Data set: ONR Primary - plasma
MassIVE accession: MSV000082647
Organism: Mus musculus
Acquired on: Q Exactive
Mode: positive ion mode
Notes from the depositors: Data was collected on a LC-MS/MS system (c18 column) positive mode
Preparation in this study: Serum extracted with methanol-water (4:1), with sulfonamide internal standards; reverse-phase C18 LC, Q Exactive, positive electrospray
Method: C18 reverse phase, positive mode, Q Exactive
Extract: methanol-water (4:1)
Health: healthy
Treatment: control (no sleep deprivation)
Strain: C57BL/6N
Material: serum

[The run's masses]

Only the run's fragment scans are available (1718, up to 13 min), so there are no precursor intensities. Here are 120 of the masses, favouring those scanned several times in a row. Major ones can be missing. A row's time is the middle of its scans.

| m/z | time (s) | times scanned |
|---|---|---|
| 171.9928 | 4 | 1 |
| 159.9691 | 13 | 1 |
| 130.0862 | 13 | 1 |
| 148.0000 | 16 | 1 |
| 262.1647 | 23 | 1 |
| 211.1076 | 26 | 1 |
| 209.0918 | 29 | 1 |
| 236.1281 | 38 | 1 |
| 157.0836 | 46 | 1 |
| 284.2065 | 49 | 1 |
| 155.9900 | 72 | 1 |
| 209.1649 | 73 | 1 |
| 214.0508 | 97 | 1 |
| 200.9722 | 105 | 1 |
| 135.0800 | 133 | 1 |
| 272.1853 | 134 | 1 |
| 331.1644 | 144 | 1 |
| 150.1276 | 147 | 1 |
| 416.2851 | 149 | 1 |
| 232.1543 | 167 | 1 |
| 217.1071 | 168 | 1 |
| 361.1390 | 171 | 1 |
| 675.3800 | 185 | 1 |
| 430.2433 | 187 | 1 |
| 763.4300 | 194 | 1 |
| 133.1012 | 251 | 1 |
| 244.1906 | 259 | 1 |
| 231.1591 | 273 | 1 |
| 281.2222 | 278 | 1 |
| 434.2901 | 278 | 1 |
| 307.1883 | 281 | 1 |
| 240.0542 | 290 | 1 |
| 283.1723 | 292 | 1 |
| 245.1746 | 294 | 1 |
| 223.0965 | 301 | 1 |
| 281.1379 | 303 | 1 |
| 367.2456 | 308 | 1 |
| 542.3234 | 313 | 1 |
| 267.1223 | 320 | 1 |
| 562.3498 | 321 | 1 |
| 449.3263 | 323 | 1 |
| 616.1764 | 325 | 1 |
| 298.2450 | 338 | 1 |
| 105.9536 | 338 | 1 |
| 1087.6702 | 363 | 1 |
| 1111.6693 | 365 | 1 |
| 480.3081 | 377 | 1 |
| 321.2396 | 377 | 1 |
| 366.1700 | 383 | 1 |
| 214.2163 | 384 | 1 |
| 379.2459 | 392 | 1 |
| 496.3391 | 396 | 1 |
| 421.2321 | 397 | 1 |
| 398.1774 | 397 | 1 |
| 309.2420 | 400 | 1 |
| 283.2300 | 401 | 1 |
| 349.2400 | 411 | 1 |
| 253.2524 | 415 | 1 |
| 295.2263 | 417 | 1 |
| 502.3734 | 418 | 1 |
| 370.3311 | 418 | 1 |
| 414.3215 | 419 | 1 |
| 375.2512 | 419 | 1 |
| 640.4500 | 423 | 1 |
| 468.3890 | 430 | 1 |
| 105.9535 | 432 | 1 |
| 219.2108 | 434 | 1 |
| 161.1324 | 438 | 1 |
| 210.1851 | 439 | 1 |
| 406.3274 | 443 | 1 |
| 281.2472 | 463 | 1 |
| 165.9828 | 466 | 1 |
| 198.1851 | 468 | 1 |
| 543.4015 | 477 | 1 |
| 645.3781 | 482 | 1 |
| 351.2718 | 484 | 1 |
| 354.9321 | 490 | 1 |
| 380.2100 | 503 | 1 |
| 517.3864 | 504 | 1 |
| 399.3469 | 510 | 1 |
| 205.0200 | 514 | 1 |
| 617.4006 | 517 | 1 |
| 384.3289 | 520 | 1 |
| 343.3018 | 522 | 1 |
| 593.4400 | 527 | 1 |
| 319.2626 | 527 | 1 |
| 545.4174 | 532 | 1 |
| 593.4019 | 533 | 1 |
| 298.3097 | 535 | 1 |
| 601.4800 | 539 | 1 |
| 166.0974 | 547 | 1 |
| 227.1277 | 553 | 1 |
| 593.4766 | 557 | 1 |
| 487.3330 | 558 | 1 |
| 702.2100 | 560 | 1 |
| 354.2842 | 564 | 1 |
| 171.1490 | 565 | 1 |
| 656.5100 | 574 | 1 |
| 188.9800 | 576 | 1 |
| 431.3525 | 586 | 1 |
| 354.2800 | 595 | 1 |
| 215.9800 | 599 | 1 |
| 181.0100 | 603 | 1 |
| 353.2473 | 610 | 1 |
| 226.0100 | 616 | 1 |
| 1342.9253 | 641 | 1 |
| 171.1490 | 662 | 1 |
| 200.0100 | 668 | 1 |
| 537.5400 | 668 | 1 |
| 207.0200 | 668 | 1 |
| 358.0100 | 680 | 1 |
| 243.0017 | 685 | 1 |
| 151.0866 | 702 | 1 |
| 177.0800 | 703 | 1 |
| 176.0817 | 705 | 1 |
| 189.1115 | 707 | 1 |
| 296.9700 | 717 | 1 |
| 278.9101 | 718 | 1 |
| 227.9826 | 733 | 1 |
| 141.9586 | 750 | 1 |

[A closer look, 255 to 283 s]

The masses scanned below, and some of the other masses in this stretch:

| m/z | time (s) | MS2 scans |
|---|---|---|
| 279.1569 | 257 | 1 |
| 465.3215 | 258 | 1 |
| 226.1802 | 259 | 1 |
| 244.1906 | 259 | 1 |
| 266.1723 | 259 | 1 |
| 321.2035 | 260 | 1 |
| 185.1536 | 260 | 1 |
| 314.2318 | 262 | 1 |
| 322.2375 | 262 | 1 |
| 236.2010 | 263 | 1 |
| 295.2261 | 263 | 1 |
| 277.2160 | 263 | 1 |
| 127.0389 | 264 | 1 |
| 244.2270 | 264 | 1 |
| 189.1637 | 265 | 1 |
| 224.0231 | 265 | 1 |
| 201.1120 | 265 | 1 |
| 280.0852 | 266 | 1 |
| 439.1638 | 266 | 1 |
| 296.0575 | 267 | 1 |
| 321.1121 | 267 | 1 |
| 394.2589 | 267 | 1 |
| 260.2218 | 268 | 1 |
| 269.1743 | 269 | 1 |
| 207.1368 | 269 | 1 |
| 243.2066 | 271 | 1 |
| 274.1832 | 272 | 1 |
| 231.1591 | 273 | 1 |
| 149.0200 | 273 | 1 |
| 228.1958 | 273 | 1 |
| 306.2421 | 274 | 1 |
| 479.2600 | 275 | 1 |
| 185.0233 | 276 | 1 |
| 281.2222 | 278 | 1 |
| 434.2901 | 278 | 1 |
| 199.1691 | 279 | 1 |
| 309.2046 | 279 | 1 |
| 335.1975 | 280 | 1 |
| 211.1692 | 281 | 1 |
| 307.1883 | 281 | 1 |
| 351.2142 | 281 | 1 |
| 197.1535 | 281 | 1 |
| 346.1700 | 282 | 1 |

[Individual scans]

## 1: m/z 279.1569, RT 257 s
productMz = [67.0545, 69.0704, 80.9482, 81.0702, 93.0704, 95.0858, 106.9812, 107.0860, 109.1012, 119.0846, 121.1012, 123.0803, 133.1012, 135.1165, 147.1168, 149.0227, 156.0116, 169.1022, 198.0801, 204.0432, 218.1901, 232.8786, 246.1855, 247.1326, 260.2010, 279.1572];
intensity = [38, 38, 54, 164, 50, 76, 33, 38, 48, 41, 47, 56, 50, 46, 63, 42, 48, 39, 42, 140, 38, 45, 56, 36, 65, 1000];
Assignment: Likely formula C14H24O4 ([M+Na]+, ion C14H24NaO4+). A better scan would help confirm this.
Peak formulas, by exact mass:
- 67.0545 = C5H7+
- 69.0704 = C5H9+
- 81.0702 = C6H9+
- 93.0704 = C7H9+
- 95.0858 = C7H11+
- 107.0860 = C8H11+
- 109.1012 = C8H13+
- 119.0846 = C9H11+
- 121.1012 = C9H13+
- 123.0803 = C8H11O+
- 133.1012 = C10H13+
- 135.1165 = C10H15+
- 147.1168 = C11H15+
- 279.1572 = precursor

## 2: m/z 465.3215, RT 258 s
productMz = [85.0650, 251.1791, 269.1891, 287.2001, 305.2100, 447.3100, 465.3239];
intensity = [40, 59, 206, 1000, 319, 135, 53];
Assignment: Likely formula C27H44O6 ([M+H]+, ion C27H45O6+).
Peak formulas, by exact mass:
- 85.0650 = C5H9O+
- 251.1791 = C19H23+
- 287.2001 = C19H27O2+
- 305.2100 = C19H29O3+
- 447.3100 = C27H43O5+
- 465.3239 = precursor
Ranked candidates for C27H44O6 [M+H]+:
- atroviolacegenin, CC1C2C(CC3C4CC(O)C5CC(O)C(O)CC5(C)C4CCC32C)OC12CCC(CO)CO2, p=17%
- other, p=83%

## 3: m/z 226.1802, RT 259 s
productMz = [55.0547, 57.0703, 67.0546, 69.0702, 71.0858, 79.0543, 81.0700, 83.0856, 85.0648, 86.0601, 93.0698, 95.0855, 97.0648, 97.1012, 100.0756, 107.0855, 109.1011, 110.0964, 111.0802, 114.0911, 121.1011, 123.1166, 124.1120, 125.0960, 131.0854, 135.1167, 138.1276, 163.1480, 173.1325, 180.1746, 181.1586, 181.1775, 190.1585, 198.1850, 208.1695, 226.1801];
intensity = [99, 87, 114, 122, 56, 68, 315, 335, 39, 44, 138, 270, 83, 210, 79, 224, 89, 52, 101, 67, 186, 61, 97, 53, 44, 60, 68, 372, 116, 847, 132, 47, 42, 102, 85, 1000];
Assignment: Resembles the [M+H-H2O]+ spectrum of FA 13:1;O2 (m/z 227.1642); the precursor differs by +HN -O. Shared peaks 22, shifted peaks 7. Ion formula C13H24NO2+. Likely change: O replaced by NH (such as acid to amide). The scaffold is a hypothesis.
Peak formulas, by exact mass:
- 55.0547 = C4H7+
- 57.0703 = C4H9+
- 67.0546 = C5H7+
- 69.0702 = C5H9+
- 71.0858 = C5H11+
- 79.0543 = C6H7+
- 81.0700 = C6H9+
- 83.0856 = C6H11+
- 85.0648 = C5H9O+
- 93.0698 = C7H9+
- 95.0855 = C7H11+
- 97.0648 = C6H9O+
- 97.1012 = C7H13+
- 100.0756 = C5H10NO+
- 107.0855 = C8H11+
- 109.1011 = C8H13+
- 110.0964 = C7H12N+
- 111.0802 = C7H11O+
- 114.0911 = C6H12NO+
- 121.1011 = C9H13+
- 123.1166 = C9H15+
- 124.1120 = C8H14N+
- 125.0960 = C8H13O+
- 135.1167 = C10H15+
- 138.1276 = C9H16N+
- 163.1480 = C12H19+
- 180.1746 = C12H22N+
- 181.1586 = C12H21O+
- 226.1801 = precursor

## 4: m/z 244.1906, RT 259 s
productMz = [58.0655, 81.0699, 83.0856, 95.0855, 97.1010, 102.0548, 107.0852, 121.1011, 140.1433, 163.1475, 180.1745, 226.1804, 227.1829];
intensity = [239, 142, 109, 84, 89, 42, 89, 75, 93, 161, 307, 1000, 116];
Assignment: Likely formula C13H25NO3 ([M+H]+, ion C13H26NO3+).
Peak formulas, by exact mass:
- 58.0655 = C3H8N+
- 81.0699 = C6H9+
- 83.0856 = C6H11+
- 95.0855 = C7H11+
- 97.1010 = C7H13+
- 102.0548 = C4H8NO2+
- 107.0852 = C8H11+
- 121.1011 = C9H13+
- 140.1433 = C9H18N+
- 163.1475 = C12H19+
- 180.1745 = C12H22N+
- 226.1804 = C13H24NO2+
Ranked candidates for C13H25NO3 [M+H]+:
- 13-amino-13-oxotridecanoic acid, NC(=O)CCCCCCCCCCCC(=O)O (in silico), p=21%
- other, p=79%

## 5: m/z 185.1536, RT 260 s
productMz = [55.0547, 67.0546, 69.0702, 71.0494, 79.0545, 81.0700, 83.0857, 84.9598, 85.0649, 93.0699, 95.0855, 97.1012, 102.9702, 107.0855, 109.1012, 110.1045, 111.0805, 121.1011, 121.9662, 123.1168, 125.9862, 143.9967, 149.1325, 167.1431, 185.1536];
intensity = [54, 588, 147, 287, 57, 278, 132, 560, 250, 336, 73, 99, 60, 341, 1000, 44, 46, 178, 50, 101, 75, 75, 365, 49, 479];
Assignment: Ion formula C11H21O2+; adduct and structure open.
Peak formulas, by exact mass:
- 55.0547 = C4H7+
- 67.0546 = C5H7+
- 69.0702 = C5H9+
- 71.0494 = C4H7O+
- 79.0545 = C6H7+
- 81.0700 = C6H9+
- 83.0857 = C6H11+
- 85.0649 = C5H9O+
- 93.0699 = C7H9+
- 95.0855 = C7H11+
- 97.1012 = C7H13+
- 107.0855 = C8H11+
- 109.1012 = C8H13+
- 111.0805 = C7H11O+
- 121.1011 = C9H13+
- 123.1168 = C9H15+
- 149.1325 = C11H17+
- 167.1431 = C11H19O+
- 185.1536 = precursor
Ranked candidates:
- undecane-2,10-dione, CC(=O)CCCCCCCC(C)=O as [M+H]+, p=11%
- 4,6-dihydroxy-9-methyldecan-2-one, CC(=O)CC(O)CC(O)CCC(C)C as [M+H-H2O]+, p=4%
- other, p=85%

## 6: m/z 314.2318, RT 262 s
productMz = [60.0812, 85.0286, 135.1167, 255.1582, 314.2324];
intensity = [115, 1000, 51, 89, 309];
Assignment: [M]+ of CAR 10:1, C17H32NO4; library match, given at the level the spectrum supports. Double-bond position and branching are not determined.
Peak formulas, by exact mass:
- 60.0812 = C3H10N+
- 85.0286 = C4H5O2+
- 135.1167 = C10H15+
- 255.1582 = C14H23O4+
- 314.2324 = precursor

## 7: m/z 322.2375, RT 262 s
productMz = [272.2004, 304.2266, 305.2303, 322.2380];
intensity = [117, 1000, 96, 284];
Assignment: Likely formula C19H31NO3 ([M+H]+, ion C19H32NO3+).
Peak formulas, by exact mass:
- 272.2004 = C18H26NO+
- 304.2266 = C19H30NO2+
- 322.2380 = precursor

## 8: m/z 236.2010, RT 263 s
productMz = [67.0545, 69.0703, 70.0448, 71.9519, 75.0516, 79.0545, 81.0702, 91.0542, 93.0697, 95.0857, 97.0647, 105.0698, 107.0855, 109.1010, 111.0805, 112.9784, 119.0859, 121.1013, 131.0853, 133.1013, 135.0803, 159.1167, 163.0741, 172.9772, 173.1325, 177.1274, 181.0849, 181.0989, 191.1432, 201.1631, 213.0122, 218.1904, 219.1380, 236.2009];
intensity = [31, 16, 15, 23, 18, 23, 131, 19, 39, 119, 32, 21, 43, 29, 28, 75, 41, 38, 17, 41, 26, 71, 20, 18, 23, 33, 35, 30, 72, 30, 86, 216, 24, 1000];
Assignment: Ion formula C15H26NO+; adduct and structure open.
Peak formulas, by exact mass:
- 67.0545 = C5H7+
- 69.0703 = C5H9+
- 79.0545 = C6H7+
- 81.0702 = C6H9+
- 91.0542 = C7H7+
- 93.0697 = C7H9+
- 95.0857 = C7H11+
- 97.0647 = C6H9O+
- 105.0698 = C8H9+
- 107.0855 = C8H11+
- 109.1010 = C8H13+
- 111.0805 = C7H11O+
- 119.0859 = C9H11+
- 121.1013 = C9H13+
- 133.1013 = C10H13+
- 135.0803 = C9H11O+
- 159.1167 = C12H15+
- 173.1325 = C13H17+
- 177.1274 = C12H17O+
- 191.1432 = C13H19O+
- 201.1631 = C15H21+
- 218.1904 = C15H24N+
- 236.2009 = precursor

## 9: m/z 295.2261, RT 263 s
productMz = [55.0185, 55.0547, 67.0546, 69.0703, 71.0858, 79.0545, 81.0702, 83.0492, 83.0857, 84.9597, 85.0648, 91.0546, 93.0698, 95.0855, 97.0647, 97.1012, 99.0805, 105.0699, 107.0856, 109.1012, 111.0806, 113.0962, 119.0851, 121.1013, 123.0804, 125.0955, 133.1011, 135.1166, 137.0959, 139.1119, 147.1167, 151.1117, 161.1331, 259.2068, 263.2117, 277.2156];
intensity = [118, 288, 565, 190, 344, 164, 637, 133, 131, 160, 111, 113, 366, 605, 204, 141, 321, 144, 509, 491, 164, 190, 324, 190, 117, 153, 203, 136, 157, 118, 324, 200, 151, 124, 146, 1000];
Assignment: Ion formula C18H31O3+; adduct and structure open.
Peak formulas, by exact mass:
- 55.0185 = C3H3O+
- 55.0547 = C4H7+
- 67.0546 = C5H7+
- 69.0703 = C5H9+
- 71.0858 = C5H11+
- 79.0545 = C6H7+
- 81.0702 = C6H9+
- 83.0492 = C5H7O+
- 83.0857 = C6H11+
- 85.0648 = C5H9O+
- 91.0546 = C7H7+
- 93.0698 = C7H9+
- 95.0855 = C7H11+
- 97.0647 = C6H9O+
- 97.1012 = C7H13+
- 99.0805 = C6H11O+
- 105.0699 = C8H9+
- 107.0856 = C8H11+
- 109.1012 = C8H13+
- 111.0806 = C7H11O+
- 113.0962 = C7H13O+
- 119.0851 = C9H11+
- 121.1013 = C9H13+
- 123.0804 = C8H11O+
- 125.0955 = C8H13O+
- 133.1011 = C10H13+
- 135.1166 = C10H15+
- 137.0959 = C9H13O+
- 139.1119 = C9H15O+
- 147.1167 = C11H15+
- 151.1117 = C10H15O+
- 161.1331 = C12H17+
- 277.2156 = C18H29O2+

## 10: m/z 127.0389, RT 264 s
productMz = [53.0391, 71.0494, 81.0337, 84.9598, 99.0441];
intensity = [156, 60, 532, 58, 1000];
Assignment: Ion formula C6H7O3+; adduct and structure open.
Peak formulas, by exact mass:
- 53.0391 = C4H5+
- 71.0494 = C4H7O+
- 81.0337 = C5H5O+
- 99.0441 = C5H7O2+

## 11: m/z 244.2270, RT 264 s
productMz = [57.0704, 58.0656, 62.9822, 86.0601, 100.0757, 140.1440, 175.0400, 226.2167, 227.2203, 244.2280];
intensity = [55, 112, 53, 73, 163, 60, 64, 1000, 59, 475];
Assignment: Likely formula C14H29NO2 ([M+H]+, ion C14H30NO2+).
Peak formulas, by exact mass:
- 57.0704 = C4H9+
- 58.0656 = C3H8N+
- 86.0601 = C4H8NO+
- 100.0757 = C5H10NO+
- 140.1440 = C9H18N+
- 226.2167 = C14H28NO+
- 244.2280 = precursor

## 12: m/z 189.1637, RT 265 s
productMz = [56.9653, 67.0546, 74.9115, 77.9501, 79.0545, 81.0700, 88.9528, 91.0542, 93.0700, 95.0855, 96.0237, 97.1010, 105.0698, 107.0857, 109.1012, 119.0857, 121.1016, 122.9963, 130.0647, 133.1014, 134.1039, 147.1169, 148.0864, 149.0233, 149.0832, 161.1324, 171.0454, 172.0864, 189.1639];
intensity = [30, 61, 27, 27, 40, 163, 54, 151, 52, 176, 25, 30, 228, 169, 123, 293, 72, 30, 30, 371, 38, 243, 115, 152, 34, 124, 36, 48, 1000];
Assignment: Ion formula C14H21+; adduct and structure open.
Peak formulas, by exact mass:
- 67.0546 = C5H7+
- 79.0545 = C6H7+
- 81.0700 = C6H9+
- 91.0542 = C7H7+
- 93.0700 = C7H9+
- 95.0855 = C7H11+
- 97.1010 = C7H13+
- 105.0698 = C8H9+
- 107.0857 = C8H11+
- 109.1012 = C8H13+
- 119.0857 = C9H11+
- 121.1016 = C9H13+
- 133.1014 = C10H13+
- 147.1169 = C11H15+
- 161.1324 = C12H17+
- 189.1639 = precursor

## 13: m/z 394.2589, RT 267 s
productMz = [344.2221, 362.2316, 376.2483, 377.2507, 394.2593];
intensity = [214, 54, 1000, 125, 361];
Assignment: Likely formula C22H35NO5 ([M+H]+, ion C22H36NO5+).
Peak formulas, by exact mass:
- 344.2221 = C21H30NO3+
- 362.2316 = C21H32NO4+
- 376.2483 = C22H34NO4+
- 394.2593 = precursor

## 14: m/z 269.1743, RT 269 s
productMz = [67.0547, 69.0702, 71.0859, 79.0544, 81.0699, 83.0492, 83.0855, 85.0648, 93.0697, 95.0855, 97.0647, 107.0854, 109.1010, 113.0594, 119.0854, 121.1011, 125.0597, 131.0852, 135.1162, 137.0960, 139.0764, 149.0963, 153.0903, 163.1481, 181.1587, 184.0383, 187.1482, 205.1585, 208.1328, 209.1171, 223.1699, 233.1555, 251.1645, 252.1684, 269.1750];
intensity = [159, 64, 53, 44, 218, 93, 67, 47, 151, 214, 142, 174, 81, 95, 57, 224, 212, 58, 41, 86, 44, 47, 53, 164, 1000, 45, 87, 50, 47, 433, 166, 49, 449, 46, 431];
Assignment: Ion formula C15H25O4+; adduct and structure open.
Peak formulas, by exact mass:
- 67.0547 = C5H7+
- 69.0702 = C5H9+
- 71.0859 = C5H11+
- 79.0544 = C6H7+
- 81.0699 = C6H9+
- 83.0492 = C5H7O+
- 83.0855 = C6H11+
- 85.0648 = C5H9O+
- 93.0697 = C7H9+
- 95.0855 = C7H11+
- 97.0647 = C6H9O+
- 107.0854 = C8H11+
- 109.1010 = C8H13+
- 113.0594 = C6H9O2+
- 119.0854 = C9H11+
- 121.1011 = C9H13+
- 125.0597 = C7H9O2+
- 131.0852 = C10H11+
- 135.1162 = C10H15+
- 137.0960 = C9H13O+
- 149.0963 = C10H13O+
- 153.0903 = C9H13O2+
- 163.1481 = C12H19+
- 181.1587 = C12H21O+
- 187.1482 = C14H19+
- 205.1585 = C14H21O+
- 209.1171 = C12H17O3+
- 223.1699 = C14H23O2+
- 251.1645 = C15H23O3+
- 269.1750 = precursor

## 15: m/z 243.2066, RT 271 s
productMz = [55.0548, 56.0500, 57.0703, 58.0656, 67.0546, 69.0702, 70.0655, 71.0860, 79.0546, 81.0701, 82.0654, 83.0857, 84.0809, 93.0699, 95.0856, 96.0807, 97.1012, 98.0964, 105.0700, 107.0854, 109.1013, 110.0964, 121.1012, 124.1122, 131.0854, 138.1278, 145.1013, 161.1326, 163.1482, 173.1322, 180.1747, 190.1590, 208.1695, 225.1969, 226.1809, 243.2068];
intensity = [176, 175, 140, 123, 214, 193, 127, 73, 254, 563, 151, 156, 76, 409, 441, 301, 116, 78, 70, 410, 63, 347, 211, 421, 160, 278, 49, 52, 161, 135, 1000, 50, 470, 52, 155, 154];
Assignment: Likely formula C13H23NO2 ([M+NH4]+, ion C13H27N2O2+).
Peak formulas, by exact mass:
- 55.0548 = C4H7+
- 56.0500 = C3H6N+
- 57.0703 = C4H9+
- 58.0656 = C3H8N+
- 67.0546 = C5H7+
- 69.0702 = C5H9+
- 70.0655 = C4H8N+
- 71.0860 = C5H11+
- 79.0546 = C6H7+
- 81.0701 = C6H9+
- 82.0654 = C5H8N+
- 83.0857 = C6H11+
- 84.0809 = C5H10N+
- 93.0699 = C7H9+
- 95.0856 = C7H11+
- 96.0807 = C6H10N+
- 97.1012 = C7H13+
- 98.0964 = C6H12N+
- 105.0700 = C8H9+
- 107.0854 = C8H11+
- 109.1013 = C8H13+
- 110.0964 = C7H12N+
- 121.1012 = C9H13+
- 124.1122 = C8H14N+
- 131.0854 = C10H11+
- 138.1278 = C9H16N+
- 161.1326 = C12H17+
- 163.1482 = C12H19+
- 180.1747 = C12H22N+
- 190.1590 = C13H20N+
- 208.1695 = C13H22NO+
- 225.1969 = C13H25N2O+
- 226.1809 = C13H24NO2+
- 243.2068 = precursor
Ranked candidates for C13H23NO2 [M+NH4]+:
- 12-cyanododecanoic acid, N#CCCCCCCCCCCCC(=O)O, p=32%
- other, p=68%

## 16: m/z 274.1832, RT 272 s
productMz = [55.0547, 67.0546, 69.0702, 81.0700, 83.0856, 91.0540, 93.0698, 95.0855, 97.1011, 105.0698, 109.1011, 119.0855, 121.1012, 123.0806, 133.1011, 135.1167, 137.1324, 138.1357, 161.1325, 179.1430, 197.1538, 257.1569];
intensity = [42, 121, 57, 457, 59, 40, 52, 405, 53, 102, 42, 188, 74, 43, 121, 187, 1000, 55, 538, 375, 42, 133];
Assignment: Ion formula C14H28NO2S+; adduct and structure open.
Peak formulas, by exact mass:
- 55.0547 = C4H7+
- 67.0546 = C5H7+
- 69.0702 = C5H9+
- 81.0700 = C6H9+
- 83.0856 = C6H11+
- 91.0540 = C7H7+
- 93.0698 = C7H9+
- 95.0855 = C7H11+
- 97.1011 = C7H13+
- 105.0698 = C8H9+
- 109.1011 = C8H13+
- 119.0855 = C9H11+
- 121.1012 = C9H13+
- 123.0806 = C8H11O+
- 133.1011 = C10H13+
- 135.1167 = C10H15+
- 137.1324 = C10H17+
- 161.1325 = C12H17+
- 179.1430 = C12H19O+
- 197.1538 = C12H21O2+
- 257.1569 = C14H25O2S+

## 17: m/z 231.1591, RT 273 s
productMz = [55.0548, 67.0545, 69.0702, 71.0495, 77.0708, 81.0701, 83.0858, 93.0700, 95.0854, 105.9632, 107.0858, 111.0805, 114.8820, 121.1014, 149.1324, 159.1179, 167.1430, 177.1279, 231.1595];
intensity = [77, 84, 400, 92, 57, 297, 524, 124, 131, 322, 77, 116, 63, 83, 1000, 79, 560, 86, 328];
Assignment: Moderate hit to Dodecanedioic acid, O=C(O)CCCCCCCCCCC(=O)O; C12H22O4 as [M+H]+. The formula is firmer than the structure. Shorthand FA 12:1;O2. Chain isomers are possible.
Peak formulas, by exact mass:
- 55.0548 = C4H7+
- 67.0545 = C5H7+
- 69.0702 = C5H9+
- 81.0701 = C6H9+
- 83.0858 = C6H11+
- 93.0700 = C7H9+
- 95.0854 = C7H11+
- 107.0858 = C8H11+
- 111.0805 = C7H11O+
- 121.1014 = C9H13+
- 149.1324 = C11H17+
- 167.1430 = C11H19O+
- 177.1279 = C12H17O+
- 231.1595 = precursor

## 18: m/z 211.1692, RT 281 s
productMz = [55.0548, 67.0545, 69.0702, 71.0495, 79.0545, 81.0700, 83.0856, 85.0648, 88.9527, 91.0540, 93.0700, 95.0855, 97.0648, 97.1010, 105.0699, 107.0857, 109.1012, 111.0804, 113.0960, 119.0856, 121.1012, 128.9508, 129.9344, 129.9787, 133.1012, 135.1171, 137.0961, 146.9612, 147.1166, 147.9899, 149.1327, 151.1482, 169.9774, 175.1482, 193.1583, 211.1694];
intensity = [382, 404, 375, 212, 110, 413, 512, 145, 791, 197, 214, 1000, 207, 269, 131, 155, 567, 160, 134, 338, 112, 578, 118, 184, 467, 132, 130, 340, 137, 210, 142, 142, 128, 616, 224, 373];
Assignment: Ion formula C13H23O2+; adduct and structure open.
Peak formulas, by exact mass:
- 55.0548 = C4H7+
- 67.0545 = C5H7+
- 69.0702 = C5H9+
- 71.0495 = C4H7O+
- 79.0545 = C6H7+
- 81.0700 = C6H9+
- 83.0856 = C6H11+
- 85.0648 = C5H9O+
- 91.0540 = C7H7+
- 93.0700 = C7H9+
- 95.0855 = C7H11+
- 97.0648 = C6H9O+
- 97.1010 = C7H13+
- 105.0699 = C8H9+
- 107.0857 = C8H11+
- 109.1012 = C8H13+
- 111.0804 = C7H11O+
- 113.0960 = C7H13O+
- 121.1012 = C9H13+
- 133.1012 = C10H13+
- 135.1171 = C10H15+
- 137.0961 = C9H13O+
- 147.1166 = C11H15+
- 149.1327 = C11H17+
- 151.1482 = C11H19+
- 175.1482 = C13H19+
- 193.1583 = C13H21O+
- 211.1694 = precursor

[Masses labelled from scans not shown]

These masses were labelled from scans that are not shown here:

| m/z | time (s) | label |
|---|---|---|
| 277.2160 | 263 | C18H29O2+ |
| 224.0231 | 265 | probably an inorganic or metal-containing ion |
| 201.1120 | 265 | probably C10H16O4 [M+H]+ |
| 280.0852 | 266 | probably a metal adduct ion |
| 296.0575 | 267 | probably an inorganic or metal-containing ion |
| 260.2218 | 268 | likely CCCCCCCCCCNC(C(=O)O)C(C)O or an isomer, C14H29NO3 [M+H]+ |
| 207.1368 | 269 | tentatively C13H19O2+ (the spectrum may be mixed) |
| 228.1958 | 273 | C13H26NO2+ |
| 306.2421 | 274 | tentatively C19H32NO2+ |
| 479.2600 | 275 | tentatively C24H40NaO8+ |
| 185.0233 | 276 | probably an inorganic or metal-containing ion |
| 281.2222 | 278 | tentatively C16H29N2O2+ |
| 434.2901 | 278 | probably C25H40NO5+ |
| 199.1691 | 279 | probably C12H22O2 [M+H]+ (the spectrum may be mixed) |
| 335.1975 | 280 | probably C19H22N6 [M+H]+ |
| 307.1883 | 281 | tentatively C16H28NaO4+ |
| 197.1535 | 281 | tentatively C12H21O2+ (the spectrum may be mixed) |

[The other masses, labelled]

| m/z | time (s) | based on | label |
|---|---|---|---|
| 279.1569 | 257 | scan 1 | probably C14H24O4 [M+Na]+ |
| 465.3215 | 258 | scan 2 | probably C27H44O6 [M+H]+ |
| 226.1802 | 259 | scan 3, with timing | probably [M+H-H2O]+ of the molecule that gives 244.1906 (C13H25NO3) |
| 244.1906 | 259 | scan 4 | probably C13H25NO3 [M+H]+ |
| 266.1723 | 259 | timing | probably [M+Na]+ of the molecule that gives 244.1906 (C13H25NO3) |
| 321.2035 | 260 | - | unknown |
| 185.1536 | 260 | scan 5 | C11H21O2+ |
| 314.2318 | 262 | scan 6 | putatively CAR 10:1, C17H32NO4 [M]+ |
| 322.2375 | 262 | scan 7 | probably C19H31NO3 [M+H]+ |
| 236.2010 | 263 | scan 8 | C15H26NO+ |
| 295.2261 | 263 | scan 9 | C18H31O3+ |
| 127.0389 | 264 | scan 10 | C6H7O3+ |
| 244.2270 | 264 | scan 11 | probably C14H29NO2 [M+H]+ |
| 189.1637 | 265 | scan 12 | C14H21+ |
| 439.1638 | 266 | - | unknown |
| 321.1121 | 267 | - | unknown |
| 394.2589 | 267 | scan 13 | probably C22H35NO5 [M+H]+ |
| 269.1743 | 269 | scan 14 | C15H25O4+ |
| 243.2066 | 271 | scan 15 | probably C13H23NO2 [M+NH4]+ |
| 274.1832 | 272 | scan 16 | C14H28NO2S+ |
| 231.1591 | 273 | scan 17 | tentatively Dodecanedioic acid or an isomer, C12H22O4 [M+H]+ |
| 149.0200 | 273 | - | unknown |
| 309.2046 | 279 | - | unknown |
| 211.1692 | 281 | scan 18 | C13H23O2+ |
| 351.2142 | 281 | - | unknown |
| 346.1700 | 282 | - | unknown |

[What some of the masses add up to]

- At 259 s, 3 masses probably come from one molecule, C13H25NO3: 244.1906 [M+H]+, 266.1723 [M+Na]+ and 226.1802 [M+H-H2O]+.